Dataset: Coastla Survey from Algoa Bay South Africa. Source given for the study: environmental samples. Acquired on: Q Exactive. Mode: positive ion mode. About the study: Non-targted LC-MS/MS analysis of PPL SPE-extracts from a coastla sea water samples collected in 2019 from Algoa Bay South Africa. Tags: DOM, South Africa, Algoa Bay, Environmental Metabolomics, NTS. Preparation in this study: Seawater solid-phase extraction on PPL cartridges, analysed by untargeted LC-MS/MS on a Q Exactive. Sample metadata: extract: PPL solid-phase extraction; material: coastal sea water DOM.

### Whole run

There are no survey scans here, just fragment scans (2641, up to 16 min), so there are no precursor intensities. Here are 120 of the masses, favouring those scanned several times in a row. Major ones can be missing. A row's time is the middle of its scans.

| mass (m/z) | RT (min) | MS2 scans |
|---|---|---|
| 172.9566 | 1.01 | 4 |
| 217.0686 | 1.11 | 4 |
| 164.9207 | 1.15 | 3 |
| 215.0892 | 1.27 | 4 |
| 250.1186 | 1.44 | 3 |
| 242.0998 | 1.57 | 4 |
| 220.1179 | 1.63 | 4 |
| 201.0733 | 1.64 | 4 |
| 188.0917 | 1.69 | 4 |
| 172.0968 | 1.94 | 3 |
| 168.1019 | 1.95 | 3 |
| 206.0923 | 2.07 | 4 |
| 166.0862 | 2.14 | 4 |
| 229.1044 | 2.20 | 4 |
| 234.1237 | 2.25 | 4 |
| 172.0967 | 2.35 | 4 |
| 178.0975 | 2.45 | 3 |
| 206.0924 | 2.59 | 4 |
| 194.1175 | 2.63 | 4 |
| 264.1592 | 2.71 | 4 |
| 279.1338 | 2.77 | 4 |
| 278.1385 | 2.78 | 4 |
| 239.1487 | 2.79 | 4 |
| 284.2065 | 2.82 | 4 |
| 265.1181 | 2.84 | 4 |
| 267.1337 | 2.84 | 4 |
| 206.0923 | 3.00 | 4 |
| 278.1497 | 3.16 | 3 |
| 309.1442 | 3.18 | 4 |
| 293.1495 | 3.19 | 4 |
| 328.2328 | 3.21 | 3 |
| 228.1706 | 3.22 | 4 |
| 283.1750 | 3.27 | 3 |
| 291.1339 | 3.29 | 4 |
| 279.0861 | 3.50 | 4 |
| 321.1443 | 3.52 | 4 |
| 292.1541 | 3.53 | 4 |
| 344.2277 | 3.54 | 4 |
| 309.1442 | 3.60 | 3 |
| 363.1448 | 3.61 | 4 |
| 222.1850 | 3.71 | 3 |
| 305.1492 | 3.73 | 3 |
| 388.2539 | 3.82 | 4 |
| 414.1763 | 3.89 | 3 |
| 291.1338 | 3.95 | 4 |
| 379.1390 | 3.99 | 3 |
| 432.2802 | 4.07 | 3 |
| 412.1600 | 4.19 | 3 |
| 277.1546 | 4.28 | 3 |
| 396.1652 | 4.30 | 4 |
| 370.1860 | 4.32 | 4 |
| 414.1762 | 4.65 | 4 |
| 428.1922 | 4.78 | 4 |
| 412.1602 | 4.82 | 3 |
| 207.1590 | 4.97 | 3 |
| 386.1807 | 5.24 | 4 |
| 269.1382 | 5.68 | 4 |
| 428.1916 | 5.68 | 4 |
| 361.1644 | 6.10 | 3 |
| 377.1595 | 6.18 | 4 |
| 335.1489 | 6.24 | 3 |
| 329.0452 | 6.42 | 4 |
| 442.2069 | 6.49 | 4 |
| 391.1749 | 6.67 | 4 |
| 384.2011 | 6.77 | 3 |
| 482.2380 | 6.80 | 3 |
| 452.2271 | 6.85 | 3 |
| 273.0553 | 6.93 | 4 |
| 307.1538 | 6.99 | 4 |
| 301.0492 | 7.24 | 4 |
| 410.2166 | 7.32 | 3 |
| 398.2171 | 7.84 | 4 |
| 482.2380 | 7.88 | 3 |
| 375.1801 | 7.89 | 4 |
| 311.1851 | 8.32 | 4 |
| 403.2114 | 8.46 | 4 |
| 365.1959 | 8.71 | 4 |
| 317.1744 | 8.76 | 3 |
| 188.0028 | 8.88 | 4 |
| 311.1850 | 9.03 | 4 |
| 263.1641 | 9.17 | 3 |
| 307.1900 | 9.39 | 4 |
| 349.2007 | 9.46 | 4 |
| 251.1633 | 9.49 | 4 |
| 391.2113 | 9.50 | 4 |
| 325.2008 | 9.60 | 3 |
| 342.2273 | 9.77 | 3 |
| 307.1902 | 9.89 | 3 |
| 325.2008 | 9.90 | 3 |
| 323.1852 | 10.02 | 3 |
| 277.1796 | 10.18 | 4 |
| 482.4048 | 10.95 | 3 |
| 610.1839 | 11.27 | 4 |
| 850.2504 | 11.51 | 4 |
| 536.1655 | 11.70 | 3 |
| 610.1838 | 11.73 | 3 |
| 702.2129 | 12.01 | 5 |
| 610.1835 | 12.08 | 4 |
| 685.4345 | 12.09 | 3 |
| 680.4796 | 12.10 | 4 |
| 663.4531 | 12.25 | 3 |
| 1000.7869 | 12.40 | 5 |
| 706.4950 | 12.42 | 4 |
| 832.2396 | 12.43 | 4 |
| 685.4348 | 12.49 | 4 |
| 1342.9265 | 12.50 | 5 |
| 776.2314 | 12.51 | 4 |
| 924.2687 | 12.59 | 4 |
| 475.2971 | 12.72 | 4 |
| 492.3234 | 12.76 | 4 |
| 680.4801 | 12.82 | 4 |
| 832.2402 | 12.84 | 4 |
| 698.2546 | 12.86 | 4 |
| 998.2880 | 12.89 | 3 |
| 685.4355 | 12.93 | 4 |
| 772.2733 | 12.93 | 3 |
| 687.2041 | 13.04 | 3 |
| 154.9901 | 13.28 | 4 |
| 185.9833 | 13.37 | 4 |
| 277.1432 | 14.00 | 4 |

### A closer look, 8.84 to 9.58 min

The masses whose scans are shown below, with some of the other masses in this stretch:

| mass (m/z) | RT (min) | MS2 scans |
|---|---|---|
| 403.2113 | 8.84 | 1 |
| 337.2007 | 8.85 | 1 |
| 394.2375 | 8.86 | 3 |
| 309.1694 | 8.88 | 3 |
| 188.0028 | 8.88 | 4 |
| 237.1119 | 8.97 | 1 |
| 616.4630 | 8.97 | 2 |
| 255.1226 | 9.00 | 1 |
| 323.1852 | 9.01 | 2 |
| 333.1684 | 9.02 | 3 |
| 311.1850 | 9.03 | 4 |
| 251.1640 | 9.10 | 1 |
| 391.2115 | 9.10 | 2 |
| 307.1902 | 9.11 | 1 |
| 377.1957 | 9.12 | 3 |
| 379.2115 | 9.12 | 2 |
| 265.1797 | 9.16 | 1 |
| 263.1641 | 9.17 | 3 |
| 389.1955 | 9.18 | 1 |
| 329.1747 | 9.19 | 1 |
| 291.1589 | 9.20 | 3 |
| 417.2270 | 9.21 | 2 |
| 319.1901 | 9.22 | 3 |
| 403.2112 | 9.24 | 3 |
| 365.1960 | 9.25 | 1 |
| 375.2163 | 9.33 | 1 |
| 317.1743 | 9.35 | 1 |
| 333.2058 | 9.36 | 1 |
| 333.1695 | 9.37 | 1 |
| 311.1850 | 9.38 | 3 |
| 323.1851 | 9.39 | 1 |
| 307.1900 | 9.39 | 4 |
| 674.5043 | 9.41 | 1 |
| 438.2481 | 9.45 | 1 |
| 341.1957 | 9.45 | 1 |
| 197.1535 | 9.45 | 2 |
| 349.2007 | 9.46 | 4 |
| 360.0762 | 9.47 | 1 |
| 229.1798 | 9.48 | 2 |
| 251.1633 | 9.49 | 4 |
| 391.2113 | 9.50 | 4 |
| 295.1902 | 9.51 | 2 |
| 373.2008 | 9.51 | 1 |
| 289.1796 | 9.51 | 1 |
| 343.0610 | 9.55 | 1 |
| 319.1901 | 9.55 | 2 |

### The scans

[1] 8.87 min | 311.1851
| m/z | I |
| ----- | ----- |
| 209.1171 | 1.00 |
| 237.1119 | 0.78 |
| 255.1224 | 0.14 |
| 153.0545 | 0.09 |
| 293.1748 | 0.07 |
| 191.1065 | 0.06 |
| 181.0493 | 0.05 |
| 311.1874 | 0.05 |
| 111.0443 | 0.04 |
Ion C17H27O5+, likely [M+H]+ of C17H26O5; structure open. (p = 0.83).
Fragment ions:
311.1874 = C17H27O5+ (precursor)
293.1748 = C17H25O4+
255.1224 = C13H19O5+
237.1119 = C13H17O4+
209.1171 = C12H17O3+
191.1065 = C12H15O2+
181.0493 = C9H9O4+
153.0545 = C8H9O3+
111.0443 = C6H7O2+

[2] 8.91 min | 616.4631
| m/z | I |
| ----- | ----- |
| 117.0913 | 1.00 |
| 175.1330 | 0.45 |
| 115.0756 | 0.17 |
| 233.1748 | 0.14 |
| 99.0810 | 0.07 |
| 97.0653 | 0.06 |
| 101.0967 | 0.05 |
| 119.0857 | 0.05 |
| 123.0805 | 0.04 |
[M+NH4]+ of C30H62O11; probably PPG (10), CC(O)COC(C)COC(C)COC(C)COC(C)COC(C)COC(C)COC(C)COC(C)COC(C)CO or a near isomer. (p = 0.86). Likely class: Organooxygen compounds.
Fragment ions:
233.1748 = C12H25O4+
175.1330 = C9H19O3+
119.0857 = C9H11+
117.0913 = C6H13O2+
115.0756 = C6H11O2+
101.0967 = C6H13O+
99.0810 = C6H11O+
97.0653 = C6H9O+
Candidates for C30H62O11 [M+NH4]+, with the chance of each:
PPG (10), CC(O)COC(C)COC(C)COC(C)COC(C)COC(C)COC(C)COC(C)COC(C)COC(C)CO, p=0.22
not listed, p=0.78

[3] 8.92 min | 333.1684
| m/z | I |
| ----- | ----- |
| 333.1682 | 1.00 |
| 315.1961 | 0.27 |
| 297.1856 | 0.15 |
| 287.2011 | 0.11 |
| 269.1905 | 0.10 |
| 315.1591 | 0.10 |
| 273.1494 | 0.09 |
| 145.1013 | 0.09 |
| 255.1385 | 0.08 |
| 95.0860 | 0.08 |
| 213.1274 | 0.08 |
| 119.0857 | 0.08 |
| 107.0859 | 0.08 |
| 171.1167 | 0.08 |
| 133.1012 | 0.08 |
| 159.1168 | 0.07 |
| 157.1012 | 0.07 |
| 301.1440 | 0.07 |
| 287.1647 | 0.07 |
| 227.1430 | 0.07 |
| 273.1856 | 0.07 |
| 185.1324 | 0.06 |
Tentative composition C19H25O5+. A better scan would help confirm this. (p = 0.80).
Fragment ions:
333.1682 = C19H25O5+ (precursor)
315.1591 = C19H23O4+
301.1440 = C18H21O4+
287.1647 = C18H23O3+
273.1494 = C17H21O3+
255.1385 = C17H19O2+
227.1430 = C16H19O+
213.1274 = C15H17O+
185.1324 = C14H17+
171.1167 = C13H15+
119.0857 = C9H11+
107.0859 = C8H11+
95.0860 = C7H11+

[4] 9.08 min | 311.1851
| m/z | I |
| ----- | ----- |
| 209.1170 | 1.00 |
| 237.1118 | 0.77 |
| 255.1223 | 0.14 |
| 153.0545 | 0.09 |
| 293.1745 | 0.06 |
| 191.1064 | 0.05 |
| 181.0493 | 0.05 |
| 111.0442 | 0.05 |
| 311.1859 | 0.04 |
Ion C17H27O5+, likely [M+H]+ of C17H26O5; structure open. (p = 0.83).
Fragment ions:
311.1859 = C17H27O5+ (precursor)
293.1745 = C17H25O4+
255.1223 = C13H19O5+
237.1118 = C13H17O4+
209.1170 = C12H17O3+
191.1064 = C12H15O2+
181.0493 = C9H9O4+
153.0545 = C8H9O3+
111.0442 = C6H7O2+

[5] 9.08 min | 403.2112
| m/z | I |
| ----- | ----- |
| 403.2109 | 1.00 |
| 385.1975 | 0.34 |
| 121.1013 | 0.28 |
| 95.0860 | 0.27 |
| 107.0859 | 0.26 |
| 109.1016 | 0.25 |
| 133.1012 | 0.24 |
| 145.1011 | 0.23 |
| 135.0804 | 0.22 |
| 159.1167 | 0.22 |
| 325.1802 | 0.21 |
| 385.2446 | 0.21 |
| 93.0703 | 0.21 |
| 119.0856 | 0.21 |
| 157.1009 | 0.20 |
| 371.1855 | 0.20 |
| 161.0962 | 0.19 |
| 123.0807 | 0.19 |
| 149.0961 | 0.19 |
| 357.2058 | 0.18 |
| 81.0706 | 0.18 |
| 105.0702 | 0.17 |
The ion is C23H31O6+. (p = 1.00).
Fragment ions:
403.2109 = C23H31O6+ (precursor)
371.1855 = C22H27O5+
357.2058 = C22H29O4+
325.1802 = C21H25O3+
119.0856 = C9H11+
109.1016 = C8H13+
107.0859 = C8H11+
105.0702 = C8H9+
95.0860 = C7H11+
93.0703 = C7H9+
81.0706 = C6H9+

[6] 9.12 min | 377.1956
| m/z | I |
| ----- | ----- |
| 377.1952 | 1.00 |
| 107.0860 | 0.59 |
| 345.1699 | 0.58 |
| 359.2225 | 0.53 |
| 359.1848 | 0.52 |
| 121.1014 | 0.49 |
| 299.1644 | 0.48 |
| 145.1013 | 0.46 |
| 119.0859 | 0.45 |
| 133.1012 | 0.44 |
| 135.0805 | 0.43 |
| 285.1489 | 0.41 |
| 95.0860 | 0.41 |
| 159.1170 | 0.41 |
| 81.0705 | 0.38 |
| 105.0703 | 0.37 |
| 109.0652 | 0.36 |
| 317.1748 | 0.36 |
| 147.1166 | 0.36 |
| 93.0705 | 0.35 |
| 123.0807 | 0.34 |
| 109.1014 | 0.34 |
Ion C21H29O6+, likely [M+H]+ of C21H28O6; structure open. (p = 0.71).
Fragment ions:
377.1952 = C21H29O6+ (precursor)
359.1848 = C21H27O5+
345.1699 = C20H25O5+
317.1748 = C19H25O4+
299.1644 = C19H23O3+
285.1489 = C18H21O3+
147.1166 = C11H15+
119.0859 = C9H11+
109.1014 = C8H13+
109.0652 = C7H9O+
107.0860 = C8H11+
105.0703 = C8H9+
95.0860 = C7H11+
93.0705 = C7H9+
81.0705 = C6H9+

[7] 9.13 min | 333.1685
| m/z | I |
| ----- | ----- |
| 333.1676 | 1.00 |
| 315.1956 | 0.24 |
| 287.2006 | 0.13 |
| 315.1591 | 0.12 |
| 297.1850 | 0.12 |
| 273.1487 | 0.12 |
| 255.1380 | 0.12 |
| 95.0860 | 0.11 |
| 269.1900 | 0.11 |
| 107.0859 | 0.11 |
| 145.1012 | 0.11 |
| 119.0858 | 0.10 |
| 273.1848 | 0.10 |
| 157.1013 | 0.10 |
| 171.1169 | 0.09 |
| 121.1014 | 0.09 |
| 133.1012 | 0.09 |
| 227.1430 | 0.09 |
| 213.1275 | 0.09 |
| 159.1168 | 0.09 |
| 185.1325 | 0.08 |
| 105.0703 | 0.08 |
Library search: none. Formula: undetermined. Precursor loses H2O to 315.1591, C2H4O2 to 273.1487, C6H10O5 to 171.1169. By mass alone: 171.1169 C13H15+, 119.0858 C9H11+, 107.0859 C8H11+, 105.0703 C8H9+, 95.0860 C7H11+.

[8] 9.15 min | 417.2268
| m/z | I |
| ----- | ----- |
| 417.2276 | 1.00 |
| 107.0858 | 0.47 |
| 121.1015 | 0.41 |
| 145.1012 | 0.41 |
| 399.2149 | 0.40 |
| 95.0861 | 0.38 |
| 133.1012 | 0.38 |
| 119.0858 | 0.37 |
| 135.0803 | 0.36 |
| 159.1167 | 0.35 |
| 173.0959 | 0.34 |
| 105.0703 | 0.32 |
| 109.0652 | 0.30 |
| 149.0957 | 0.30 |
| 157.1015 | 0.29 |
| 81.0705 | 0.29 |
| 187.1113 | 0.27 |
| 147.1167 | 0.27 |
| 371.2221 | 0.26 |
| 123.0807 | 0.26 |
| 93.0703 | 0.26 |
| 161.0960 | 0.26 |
The ion is C24H33O6+. (p = 1.00).
Fragment ions:
417.2276 = C24H33O6+ (precursor)
371.2221 = C23H31O4+
187.1113 = C13H15O+
147.1167 = C11H15+
119.0858 = C9H11+
109.0652 = C7H9O+
107.0858 = C8H11+
105.0703 = C8H9+
95.0861 = C7H11+
93.0703 = C7H9+
81.0705 = C6H9+

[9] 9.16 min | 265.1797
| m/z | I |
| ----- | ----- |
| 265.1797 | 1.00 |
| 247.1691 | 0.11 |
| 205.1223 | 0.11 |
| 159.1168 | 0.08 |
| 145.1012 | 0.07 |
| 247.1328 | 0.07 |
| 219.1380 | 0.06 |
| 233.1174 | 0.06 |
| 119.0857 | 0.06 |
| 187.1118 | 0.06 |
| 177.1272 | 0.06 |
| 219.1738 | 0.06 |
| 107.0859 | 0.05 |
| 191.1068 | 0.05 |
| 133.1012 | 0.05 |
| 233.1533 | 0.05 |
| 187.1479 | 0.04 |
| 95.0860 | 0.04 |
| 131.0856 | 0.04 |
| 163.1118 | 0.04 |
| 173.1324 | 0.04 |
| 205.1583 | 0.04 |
The ion is C16H25O3+. (p = 0.99).
Fragment ions:
265.1797 = C16H25O3+ (precursor)
247.1691 = C16H23O2+
233.1533 = C15H21O2+
219.1738 = C15H23O+
219.1380 = C14H19O2+
205.1583 = C14H21O+
205.1223 = C13H17O2+
191.1068 = C12H15O2+
187.1479 = C14H19+
187.1118 = C13H15O+
177.1272 = C12H17O+
173.1324 = C13H17+
163.1118 = C11H15O+
131.0856 = C10H11+
119.0857 = C9H11+
107.0859 = C8H11+
95.0860 = C7H11+

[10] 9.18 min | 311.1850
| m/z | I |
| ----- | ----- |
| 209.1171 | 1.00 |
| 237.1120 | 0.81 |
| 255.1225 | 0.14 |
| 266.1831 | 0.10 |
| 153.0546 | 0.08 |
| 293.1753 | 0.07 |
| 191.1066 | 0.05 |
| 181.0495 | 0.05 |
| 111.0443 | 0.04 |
Ion C17H27O5+, likely [M+H]+ of C17H26O5; structure open. (p = 0.82).
Fragment ions:
293.1753 = C17H25O4+
255.1225 = C13H19O5+
237.1120 = C13H17O4+
209.1171 = C12H17O3+
191.1066 = C12H15O2+
181.0495 = C9H9O4+
153.0546 = C8H9O3+
111.0443 = C6H7O2+

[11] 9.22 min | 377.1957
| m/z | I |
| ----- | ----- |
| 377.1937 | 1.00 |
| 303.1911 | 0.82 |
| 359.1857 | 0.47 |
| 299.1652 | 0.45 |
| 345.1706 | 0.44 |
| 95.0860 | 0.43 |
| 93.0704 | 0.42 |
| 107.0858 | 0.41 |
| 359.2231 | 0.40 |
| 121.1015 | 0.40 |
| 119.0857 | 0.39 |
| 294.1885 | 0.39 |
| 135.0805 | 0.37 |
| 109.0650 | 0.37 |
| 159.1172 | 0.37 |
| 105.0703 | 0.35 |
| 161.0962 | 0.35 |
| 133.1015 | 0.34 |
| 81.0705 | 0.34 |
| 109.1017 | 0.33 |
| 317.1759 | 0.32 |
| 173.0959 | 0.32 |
Ion C21H29O6+, likely [M+H]+ of C21H28O6; structure open. (p = 0.83).
Fragment ions:
377.1937 = C21H29O6+ (precursor)
359.1857 = C21H27O5+
345.1706 = C20H25O5+
317.1759 = C19H25O4+
299.1652 = C19H23O3+
119.0857 = C9H11+
109.1017 = C8H13+
109.0650 = C7H9O+
107.0858 = C8H11+
105.0703 = C8H9+
95.0860 = C7H11+
93.0704 = C7H9+
81.0705 = C6H9+
Candidates for C21H28O6 [M+H]+, with the chance of each:
picrasin B, COC1=C(C)C2CC(=O)OC3CC4C(C)CC(O)C(=O)C4(C)C(C1=O)C32C, p=0.08
COC1CC(C)C2CC3OC(=O)CC4C(C)=C(O)C(=O)C(C2(C)C1=O)C34C (in silico), p=0.03
not listed, p=0.89

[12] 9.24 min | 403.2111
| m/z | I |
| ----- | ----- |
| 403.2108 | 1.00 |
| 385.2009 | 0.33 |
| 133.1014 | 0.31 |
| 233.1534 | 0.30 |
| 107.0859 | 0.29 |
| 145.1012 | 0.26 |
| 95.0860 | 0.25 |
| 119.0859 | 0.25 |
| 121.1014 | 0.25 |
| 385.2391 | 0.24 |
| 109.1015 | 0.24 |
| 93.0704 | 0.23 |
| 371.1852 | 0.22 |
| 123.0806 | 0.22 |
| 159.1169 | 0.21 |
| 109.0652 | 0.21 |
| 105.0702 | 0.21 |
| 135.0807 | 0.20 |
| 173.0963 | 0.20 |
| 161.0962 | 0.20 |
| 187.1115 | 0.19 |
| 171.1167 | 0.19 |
The ion is C23H31O6+. (p = 1.00).
Fragment ions:
403.2108 = C23H31O6+ (precursor)
385.2009 = C23H29O5+
371.1852 = C22H27O5+
233.1534 = C15H21O2+
187.1115 = C13H15O+
171.1167 = C13H15+
119.0859 = C9H11+
109.1015 = C8H13+
109.0652 = C7H9O+
107.0859 = C8H11+
105.0702 = C8H9+
95.0860 = C7H11+
93.0704 = C7H9+

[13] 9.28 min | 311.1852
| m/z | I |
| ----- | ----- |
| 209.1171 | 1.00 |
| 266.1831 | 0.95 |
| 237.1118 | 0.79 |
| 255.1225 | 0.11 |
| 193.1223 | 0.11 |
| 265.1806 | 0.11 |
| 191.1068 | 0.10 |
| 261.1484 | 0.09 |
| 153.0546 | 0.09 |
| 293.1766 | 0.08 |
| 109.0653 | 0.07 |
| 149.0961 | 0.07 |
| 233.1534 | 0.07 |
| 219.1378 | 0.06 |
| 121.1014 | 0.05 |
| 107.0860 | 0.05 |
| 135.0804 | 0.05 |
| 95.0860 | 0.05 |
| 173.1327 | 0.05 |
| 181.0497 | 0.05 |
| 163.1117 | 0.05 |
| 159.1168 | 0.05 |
Ion C17H27O5+, likely [M+H]+ of C17H26O5; structure open. (p = 0.85).
Fragment ions:
265.1806 = C16H25O3+
261.1484 = C16H21O3+
255.1225 = C13H19O5+
237.1118 = C13H17O4+
233.1534 = C15H21O2+
219.1378 = C14H19O2+
209.1171 = C12H17O3+
193.1223 = C12H17O2+
191.1068 = C12H15O2+
181.0497 = C9H9O4+
173.1327 = C13H17+
163.1117 = C11H15O+
153.0546 = C8H9O3+
109.0653 = C7H9O+
107.0860 = C8H11+
95.0860 = C7H11+

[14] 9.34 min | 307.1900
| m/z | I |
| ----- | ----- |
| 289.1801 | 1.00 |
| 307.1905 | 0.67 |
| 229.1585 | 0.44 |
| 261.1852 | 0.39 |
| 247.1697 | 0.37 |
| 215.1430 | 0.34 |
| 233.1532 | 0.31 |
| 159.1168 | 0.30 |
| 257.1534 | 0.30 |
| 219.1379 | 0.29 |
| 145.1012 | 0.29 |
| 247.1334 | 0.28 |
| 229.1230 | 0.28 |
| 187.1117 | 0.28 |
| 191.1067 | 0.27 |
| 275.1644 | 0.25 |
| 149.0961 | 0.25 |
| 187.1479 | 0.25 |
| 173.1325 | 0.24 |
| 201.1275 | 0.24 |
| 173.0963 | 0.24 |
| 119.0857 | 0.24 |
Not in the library, but it fragments like parthenolide (C=C1C(=O)OC2C1CCC(C)=CCCC1(C)OC21) offset by +58.0419 = +C3H6O. That gives C18H26O4 ([M+H]+). The formula is firmer than the structure.
Fragment ions:
307.1905 = C18H27O4+ (precursor)
289.1801 = C18H25O3+
261.1852 = C17H25O2+
247.1697 = C16H23O2+
247.1334 = C15H19O3+
233.1532 = C15H21O2+
229.1585 = C16H21O+
229.1230 = C15H17O2+
219.1379 = C14H19O2+
215.1430 = C15H19O+
201.1275 = C14H17O+
191.1067 = C12H15O2+
187.1479 = C14H19+
187.1117 = C13H15O+
119.0857 = C9H11+

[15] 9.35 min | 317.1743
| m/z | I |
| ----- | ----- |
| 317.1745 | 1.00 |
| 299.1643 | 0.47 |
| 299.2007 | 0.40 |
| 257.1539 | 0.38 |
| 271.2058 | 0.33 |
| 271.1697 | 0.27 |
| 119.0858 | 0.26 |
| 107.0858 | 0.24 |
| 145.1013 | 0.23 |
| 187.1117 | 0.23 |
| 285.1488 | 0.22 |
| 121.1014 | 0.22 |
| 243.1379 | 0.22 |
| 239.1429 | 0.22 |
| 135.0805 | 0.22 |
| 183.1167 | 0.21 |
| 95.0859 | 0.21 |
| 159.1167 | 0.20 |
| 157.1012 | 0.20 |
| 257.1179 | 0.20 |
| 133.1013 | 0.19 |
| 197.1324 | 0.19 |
The ion is C19H25O4+. (p = 1.00).
Fragment ions:
317.1745 = C19H25O4+ (precursor)
299.1643 = C19H23O3+
285.1488 = C18H21O3+
271.1697 = C18H23O2+
257.1539 = C17H21O2+
257.1179 = C16H17O3+
243.1379 = C16H19O2+
239.1429 = C17H19O+
197.1324 = C15H17+
187.1117 = C13H15O+
183.1167 = C14H15+
119.0858 = C9H11+
107.0858 = C8H11+
95.0859 = C7H11+

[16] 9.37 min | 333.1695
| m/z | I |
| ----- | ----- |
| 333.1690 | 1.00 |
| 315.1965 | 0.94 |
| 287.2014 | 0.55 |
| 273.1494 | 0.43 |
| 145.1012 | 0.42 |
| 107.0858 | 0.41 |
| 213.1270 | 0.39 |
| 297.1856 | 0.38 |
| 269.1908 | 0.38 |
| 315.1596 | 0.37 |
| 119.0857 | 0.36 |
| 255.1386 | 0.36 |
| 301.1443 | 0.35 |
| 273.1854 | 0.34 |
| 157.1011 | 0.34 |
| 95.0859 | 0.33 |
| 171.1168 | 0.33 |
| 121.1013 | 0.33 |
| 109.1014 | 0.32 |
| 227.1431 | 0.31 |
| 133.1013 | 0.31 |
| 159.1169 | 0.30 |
The ion is C19H25O5+. A better scan would help confirm this. (p = 0.98).
Fragment ions:
333.1690 = C19H25O5+ (precursor)
315.1596 = C19H23O4+
301.1443 = C18H21O4+
273.1494 = C17H21O3+
255.1386 = C17H19O2+
227.1431 = C16H19O+
213.1270 = C15H17O+
171.1168 = C13H15+
119.0857 = C9H11+
109.1014 = C8H13+
107.0858 = C8H11+
95.0859 = C7H11+

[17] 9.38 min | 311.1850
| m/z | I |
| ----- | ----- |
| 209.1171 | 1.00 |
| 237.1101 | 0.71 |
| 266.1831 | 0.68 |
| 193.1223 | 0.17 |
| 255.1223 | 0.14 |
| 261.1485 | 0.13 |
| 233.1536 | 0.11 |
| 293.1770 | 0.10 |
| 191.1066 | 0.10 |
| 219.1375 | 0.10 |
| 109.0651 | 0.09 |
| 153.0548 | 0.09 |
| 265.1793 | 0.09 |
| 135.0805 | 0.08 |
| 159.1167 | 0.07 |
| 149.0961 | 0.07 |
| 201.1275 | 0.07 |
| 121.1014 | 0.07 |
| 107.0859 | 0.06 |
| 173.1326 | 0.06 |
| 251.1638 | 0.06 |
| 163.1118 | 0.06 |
Ion C17H27O5+, likely [M+H]+ of C17H26O5; structure open. (p = 0.85).
Fragment ions:
265.1793 = C16H25O3+
261.1485 = C16H21O3+
255.1223 = C13H19O5+
251.1638 = C15H23O3+
233.1536 = C15H21O2+
219.1375 = C14H19O2+
209.1171 = C12H17O3+
201.1275 = C14H17O+
193.1223 = C12H17O2+
191.1066 = C12H15O2+
173.1326 = C13H17+
163.1118 = C11H15O+
153.0548 = C8H9O3+
109.0651 = C7H9O+
107.0859 = C8H11+

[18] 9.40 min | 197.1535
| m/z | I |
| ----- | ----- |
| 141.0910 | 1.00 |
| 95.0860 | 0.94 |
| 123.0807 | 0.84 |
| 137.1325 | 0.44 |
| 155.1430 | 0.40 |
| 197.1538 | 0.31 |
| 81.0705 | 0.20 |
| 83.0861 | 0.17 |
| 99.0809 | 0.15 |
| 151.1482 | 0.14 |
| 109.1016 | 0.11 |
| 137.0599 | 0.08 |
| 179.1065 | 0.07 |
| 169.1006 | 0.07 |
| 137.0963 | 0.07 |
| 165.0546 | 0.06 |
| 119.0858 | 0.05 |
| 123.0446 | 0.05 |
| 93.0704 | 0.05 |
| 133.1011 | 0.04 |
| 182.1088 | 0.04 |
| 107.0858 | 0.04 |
The ion is C12H21O2+. (p = 1.00).
Fragment ions:
197.1538 = C12H21O2+ (precursor)
155.1430 = C10H19O+
151.1482 = C11H19+
141.0910 = C8H13O2+
137.1325 = C10H17+
137.0963 = C9H13O+
119.0858 = C9H11+
109.1016 = C8H13+
107.0858 = C8H11+
99.0809 = C6H11O+
95.0860 = C7H11+
93.0704 = C7H9+
83.0861 = C6H11+
81.0705 = C6H9+

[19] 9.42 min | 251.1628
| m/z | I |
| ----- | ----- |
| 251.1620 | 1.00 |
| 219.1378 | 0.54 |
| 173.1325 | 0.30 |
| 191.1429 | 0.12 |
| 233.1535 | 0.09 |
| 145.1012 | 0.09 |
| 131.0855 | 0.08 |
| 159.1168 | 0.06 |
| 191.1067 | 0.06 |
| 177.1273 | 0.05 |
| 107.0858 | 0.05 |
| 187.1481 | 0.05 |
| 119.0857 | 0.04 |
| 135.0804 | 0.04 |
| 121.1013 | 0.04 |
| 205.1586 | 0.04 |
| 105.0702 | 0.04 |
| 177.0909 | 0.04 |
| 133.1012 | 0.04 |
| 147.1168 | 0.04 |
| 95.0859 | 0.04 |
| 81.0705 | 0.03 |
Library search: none. Formula: undetermined. Precursor loses H2O to 233.1535, CH4O to 219.1378, C2H4O2 to 191.1429. By mass alone: 173.1325 C13H17+, 147.1168 C11H15+, 131.0855 C10H11+, 119.0857 C9H11+, 107.0858 C8H11+, 105.0702 C8H9+, 95.0859 C7H11+.

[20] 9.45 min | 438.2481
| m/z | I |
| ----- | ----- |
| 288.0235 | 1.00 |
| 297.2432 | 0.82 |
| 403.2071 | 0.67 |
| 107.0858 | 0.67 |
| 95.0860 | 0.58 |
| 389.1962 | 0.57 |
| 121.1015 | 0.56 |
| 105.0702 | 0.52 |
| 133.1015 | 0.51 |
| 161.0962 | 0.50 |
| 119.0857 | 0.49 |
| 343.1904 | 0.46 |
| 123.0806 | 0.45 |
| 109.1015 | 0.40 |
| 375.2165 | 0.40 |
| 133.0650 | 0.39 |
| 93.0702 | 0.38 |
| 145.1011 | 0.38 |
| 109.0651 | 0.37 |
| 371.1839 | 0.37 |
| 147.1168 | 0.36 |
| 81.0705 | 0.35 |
Ion C23H36NO7+, likely [M+NH4]+ of C23H32O7; structure open. (p = 0.96).
Fragment ions:
389.1962 = C22H29O6+
375.2165 = C22H31O5+
343.1904 = C21H27O4+
297.2432 = C18H33O3+
147.1168 = C11H15+
133.0650 = C9H9O+
119.0857 = C9H11+
109.1015 = C8H13+
109.0651 = C7H9O+
107.0858 = C8H11+
105.0702 = C8H9+
95.0860 = C7H11+
93.0702 = C7H9+
81.0705 = C6H9+

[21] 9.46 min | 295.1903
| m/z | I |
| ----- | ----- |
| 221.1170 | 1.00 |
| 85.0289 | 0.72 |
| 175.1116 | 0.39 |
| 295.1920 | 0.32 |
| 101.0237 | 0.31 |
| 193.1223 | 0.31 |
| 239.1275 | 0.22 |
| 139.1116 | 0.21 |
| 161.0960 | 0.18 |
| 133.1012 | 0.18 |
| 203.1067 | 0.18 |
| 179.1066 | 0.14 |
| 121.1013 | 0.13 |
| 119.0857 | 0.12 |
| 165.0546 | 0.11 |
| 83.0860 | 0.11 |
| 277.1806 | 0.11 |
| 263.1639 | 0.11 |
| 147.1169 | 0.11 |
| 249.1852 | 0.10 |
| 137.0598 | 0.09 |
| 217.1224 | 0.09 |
Ion C17H27O4+, likely [M+H]+ of C17H26O4; structure open. (p = 0.84).
Fragment ions:
295.1920 = C17H27O4+ (precursor)
277.1806 = C17H25O3+
263.1639 = C16H23O3+
249.1852 = C16H25O2+
239.1275 = C13H19O4+
221.1170 = C13H17O3+
217.1224 = C14H17O2+
193.1223 = C12H17O2+
179.1066 = C11H15O2+
175.1116 = C12H15O+
165.0546 = C9H9O3+
147.1169 = C11H15+
139.1116 = C9H15O+
137.0598 = C8H9O2+
119.0857 = C9H11+
101.0237 = C4H5O3+
85.0289 = C4H5O2+
83.0860 = C6H11+

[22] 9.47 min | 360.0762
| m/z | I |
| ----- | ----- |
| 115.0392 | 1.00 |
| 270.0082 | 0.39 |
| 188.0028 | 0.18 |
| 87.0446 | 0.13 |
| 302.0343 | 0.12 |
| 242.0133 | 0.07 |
Tentative composition C16H20Cl2NO4+. (p = 0.56).
Fragment ions:
302.0343 = C13H14Cl2NO3+
270.0082 = C12H10Cl2NO2+
242.0133 = C11H10Cl2NO+
188.0028 = C8H8Cl2N+
115.0392 = C5H7O3+
87.0446 = C4H7O2+

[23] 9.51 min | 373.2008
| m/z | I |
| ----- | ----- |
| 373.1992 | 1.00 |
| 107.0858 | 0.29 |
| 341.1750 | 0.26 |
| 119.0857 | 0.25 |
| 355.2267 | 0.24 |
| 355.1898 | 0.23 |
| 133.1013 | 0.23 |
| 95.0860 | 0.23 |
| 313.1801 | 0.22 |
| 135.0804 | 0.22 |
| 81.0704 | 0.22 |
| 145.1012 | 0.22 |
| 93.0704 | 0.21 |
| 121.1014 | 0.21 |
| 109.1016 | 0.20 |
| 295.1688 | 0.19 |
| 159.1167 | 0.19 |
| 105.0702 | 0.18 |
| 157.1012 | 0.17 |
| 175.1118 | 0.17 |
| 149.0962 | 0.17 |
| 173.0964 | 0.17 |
The ion is C22H29O5+. (p = 1.00).
Fragment ions:
373.1992 = C22H29O5+ (precursor)
355.1898 = C22H27O4+
341.1750 = C21H25O4+
313.1801 = C20H25O3+
295.1688 = C20H23O2+
175.1118 = C12H15O+
119.0857 = C9H11+
109.1016 = C8H13+
107.0858 = C8H11+
105.0702 = C8H9+
95.0860 = C7H11+
93.0704 = C7H9+
81.0704 = C6H9+

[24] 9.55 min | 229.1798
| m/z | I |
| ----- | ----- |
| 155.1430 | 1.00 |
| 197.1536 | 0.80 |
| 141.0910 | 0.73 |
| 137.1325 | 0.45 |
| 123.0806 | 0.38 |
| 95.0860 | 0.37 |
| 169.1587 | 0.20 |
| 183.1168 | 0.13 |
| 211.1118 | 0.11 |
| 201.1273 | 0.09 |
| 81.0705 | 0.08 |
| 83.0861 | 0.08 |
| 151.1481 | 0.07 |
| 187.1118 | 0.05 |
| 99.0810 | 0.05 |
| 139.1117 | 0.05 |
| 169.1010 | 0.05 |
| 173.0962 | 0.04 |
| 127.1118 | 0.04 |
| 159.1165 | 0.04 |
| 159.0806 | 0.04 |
Ion C13H25O3+, likely [M+H]+ of C13H24O3; structure open. (p = 0.98).
Fragment ions:
197.1536 = C12H21O2+
169.1587 = C11H21O+
155.1430 = C10H19O+
151.1481 = C11H19+
141.0910 = C8H13O2+
139.1117 = C9H15O+
137.1325 = C10H17+
127.1118 = C8H15O+
99.0810 = C6H11O+
95.0860 = C7H11+
83.0861 = C6H11+
81.0705 = C6H9+

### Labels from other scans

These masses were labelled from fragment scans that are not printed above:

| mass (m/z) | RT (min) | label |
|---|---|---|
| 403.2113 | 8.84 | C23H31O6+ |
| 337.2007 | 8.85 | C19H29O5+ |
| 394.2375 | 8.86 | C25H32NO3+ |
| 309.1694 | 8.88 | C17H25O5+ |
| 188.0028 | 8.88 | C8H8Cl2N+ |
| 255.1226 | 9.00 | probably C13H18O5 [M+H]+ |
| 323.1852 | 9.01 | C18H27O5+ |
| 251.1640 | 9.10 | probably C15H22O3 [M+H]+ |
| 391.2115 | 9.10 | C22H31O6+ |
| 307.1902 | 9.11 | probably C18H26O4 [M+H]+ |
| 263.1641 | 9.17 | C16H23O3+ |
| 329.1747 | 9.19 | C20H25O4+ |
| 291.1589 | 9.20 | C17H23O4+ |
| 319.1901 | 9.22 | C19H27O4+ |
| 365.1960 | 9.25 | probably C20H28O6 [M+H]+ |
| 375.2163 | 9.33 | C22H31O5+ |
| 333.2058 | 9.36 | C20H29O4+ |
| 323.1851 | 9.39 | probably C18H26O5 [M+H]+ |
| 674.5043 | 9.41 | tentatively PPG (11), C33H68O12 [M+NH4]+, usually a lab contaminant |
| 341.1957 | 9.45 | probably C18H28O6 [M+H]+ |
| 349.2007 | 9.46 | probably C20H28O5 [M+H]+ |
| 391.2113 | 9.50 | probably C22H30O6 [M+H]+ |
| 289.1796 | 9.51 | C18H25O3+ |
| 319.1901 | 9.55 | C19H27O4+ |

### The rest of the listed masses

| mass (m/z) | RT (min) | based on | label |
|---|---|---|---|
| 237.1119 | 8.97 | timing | probably [M+H-H2O]+ of the molecule that gives 255.1226 (C13H18O5) |
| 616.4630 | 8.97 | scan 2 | likely PPG (10) or an isomer, C30H62O11 [M+NH4]+, usually a lab contaminant |
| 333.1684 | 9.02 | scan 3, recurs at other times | tentatively C19H25O5+ (perhaps background, or a peak's tail) |
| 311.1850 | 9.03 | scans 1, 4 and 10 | probably C17H26O5 [M+H]+ |
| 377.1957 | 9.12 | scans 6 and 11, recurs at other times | probably C21H28O6 [M+H]+ (perhaps background, or a peak's tail) |
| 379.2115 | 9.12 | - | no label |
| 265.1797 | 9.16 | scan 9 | C16H25O3+ |
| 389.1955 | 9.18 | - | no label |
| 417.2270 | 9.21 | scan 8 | C24H33O6+ |
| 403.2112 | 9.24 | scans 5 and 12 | C23H31O6+ |
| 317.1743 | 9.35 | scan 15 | C19H25O4+ |
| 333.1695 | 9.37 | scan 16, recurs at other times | probably C19H25O5+ (perhaps background, or a peak's tail) |
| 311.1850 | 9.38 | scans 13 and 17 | probably C17H26O5 [M+H]+ |
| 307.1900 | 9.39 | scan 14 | probably C18H26O4 [M+H]+ |
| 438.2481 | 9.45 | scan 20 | probably C23H32O7 [M+NH4]+ |
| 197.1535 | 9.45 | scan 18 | C12H21O2+ |
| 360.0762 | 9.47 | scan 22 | tentatively C16H20Cl2NO4+ |
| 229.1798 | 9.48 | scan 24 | probably C13H24O3 [M+H]+ |
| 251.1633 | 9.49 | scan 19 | no label |
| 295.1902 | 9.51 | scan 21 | probably C17H26O4 [M+H]+ |
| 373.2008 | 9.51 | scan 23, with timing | probably [M+H-H2O]+ of the molecule that gives 391.2113 (C22H30O6) |
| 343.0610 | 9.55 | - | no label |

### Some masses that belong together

- At 9.00 min, 2 masses probably come from one molecule, C13H18O5: 255.1226 [M+H]+ and 237.1119 [M+H-H2O]+.
- At 9.50 min, 2 masses probably come from one molecule, C22H30O6: 391.2113 [M+H]+ and 373.2008 [M+H-H2O]+.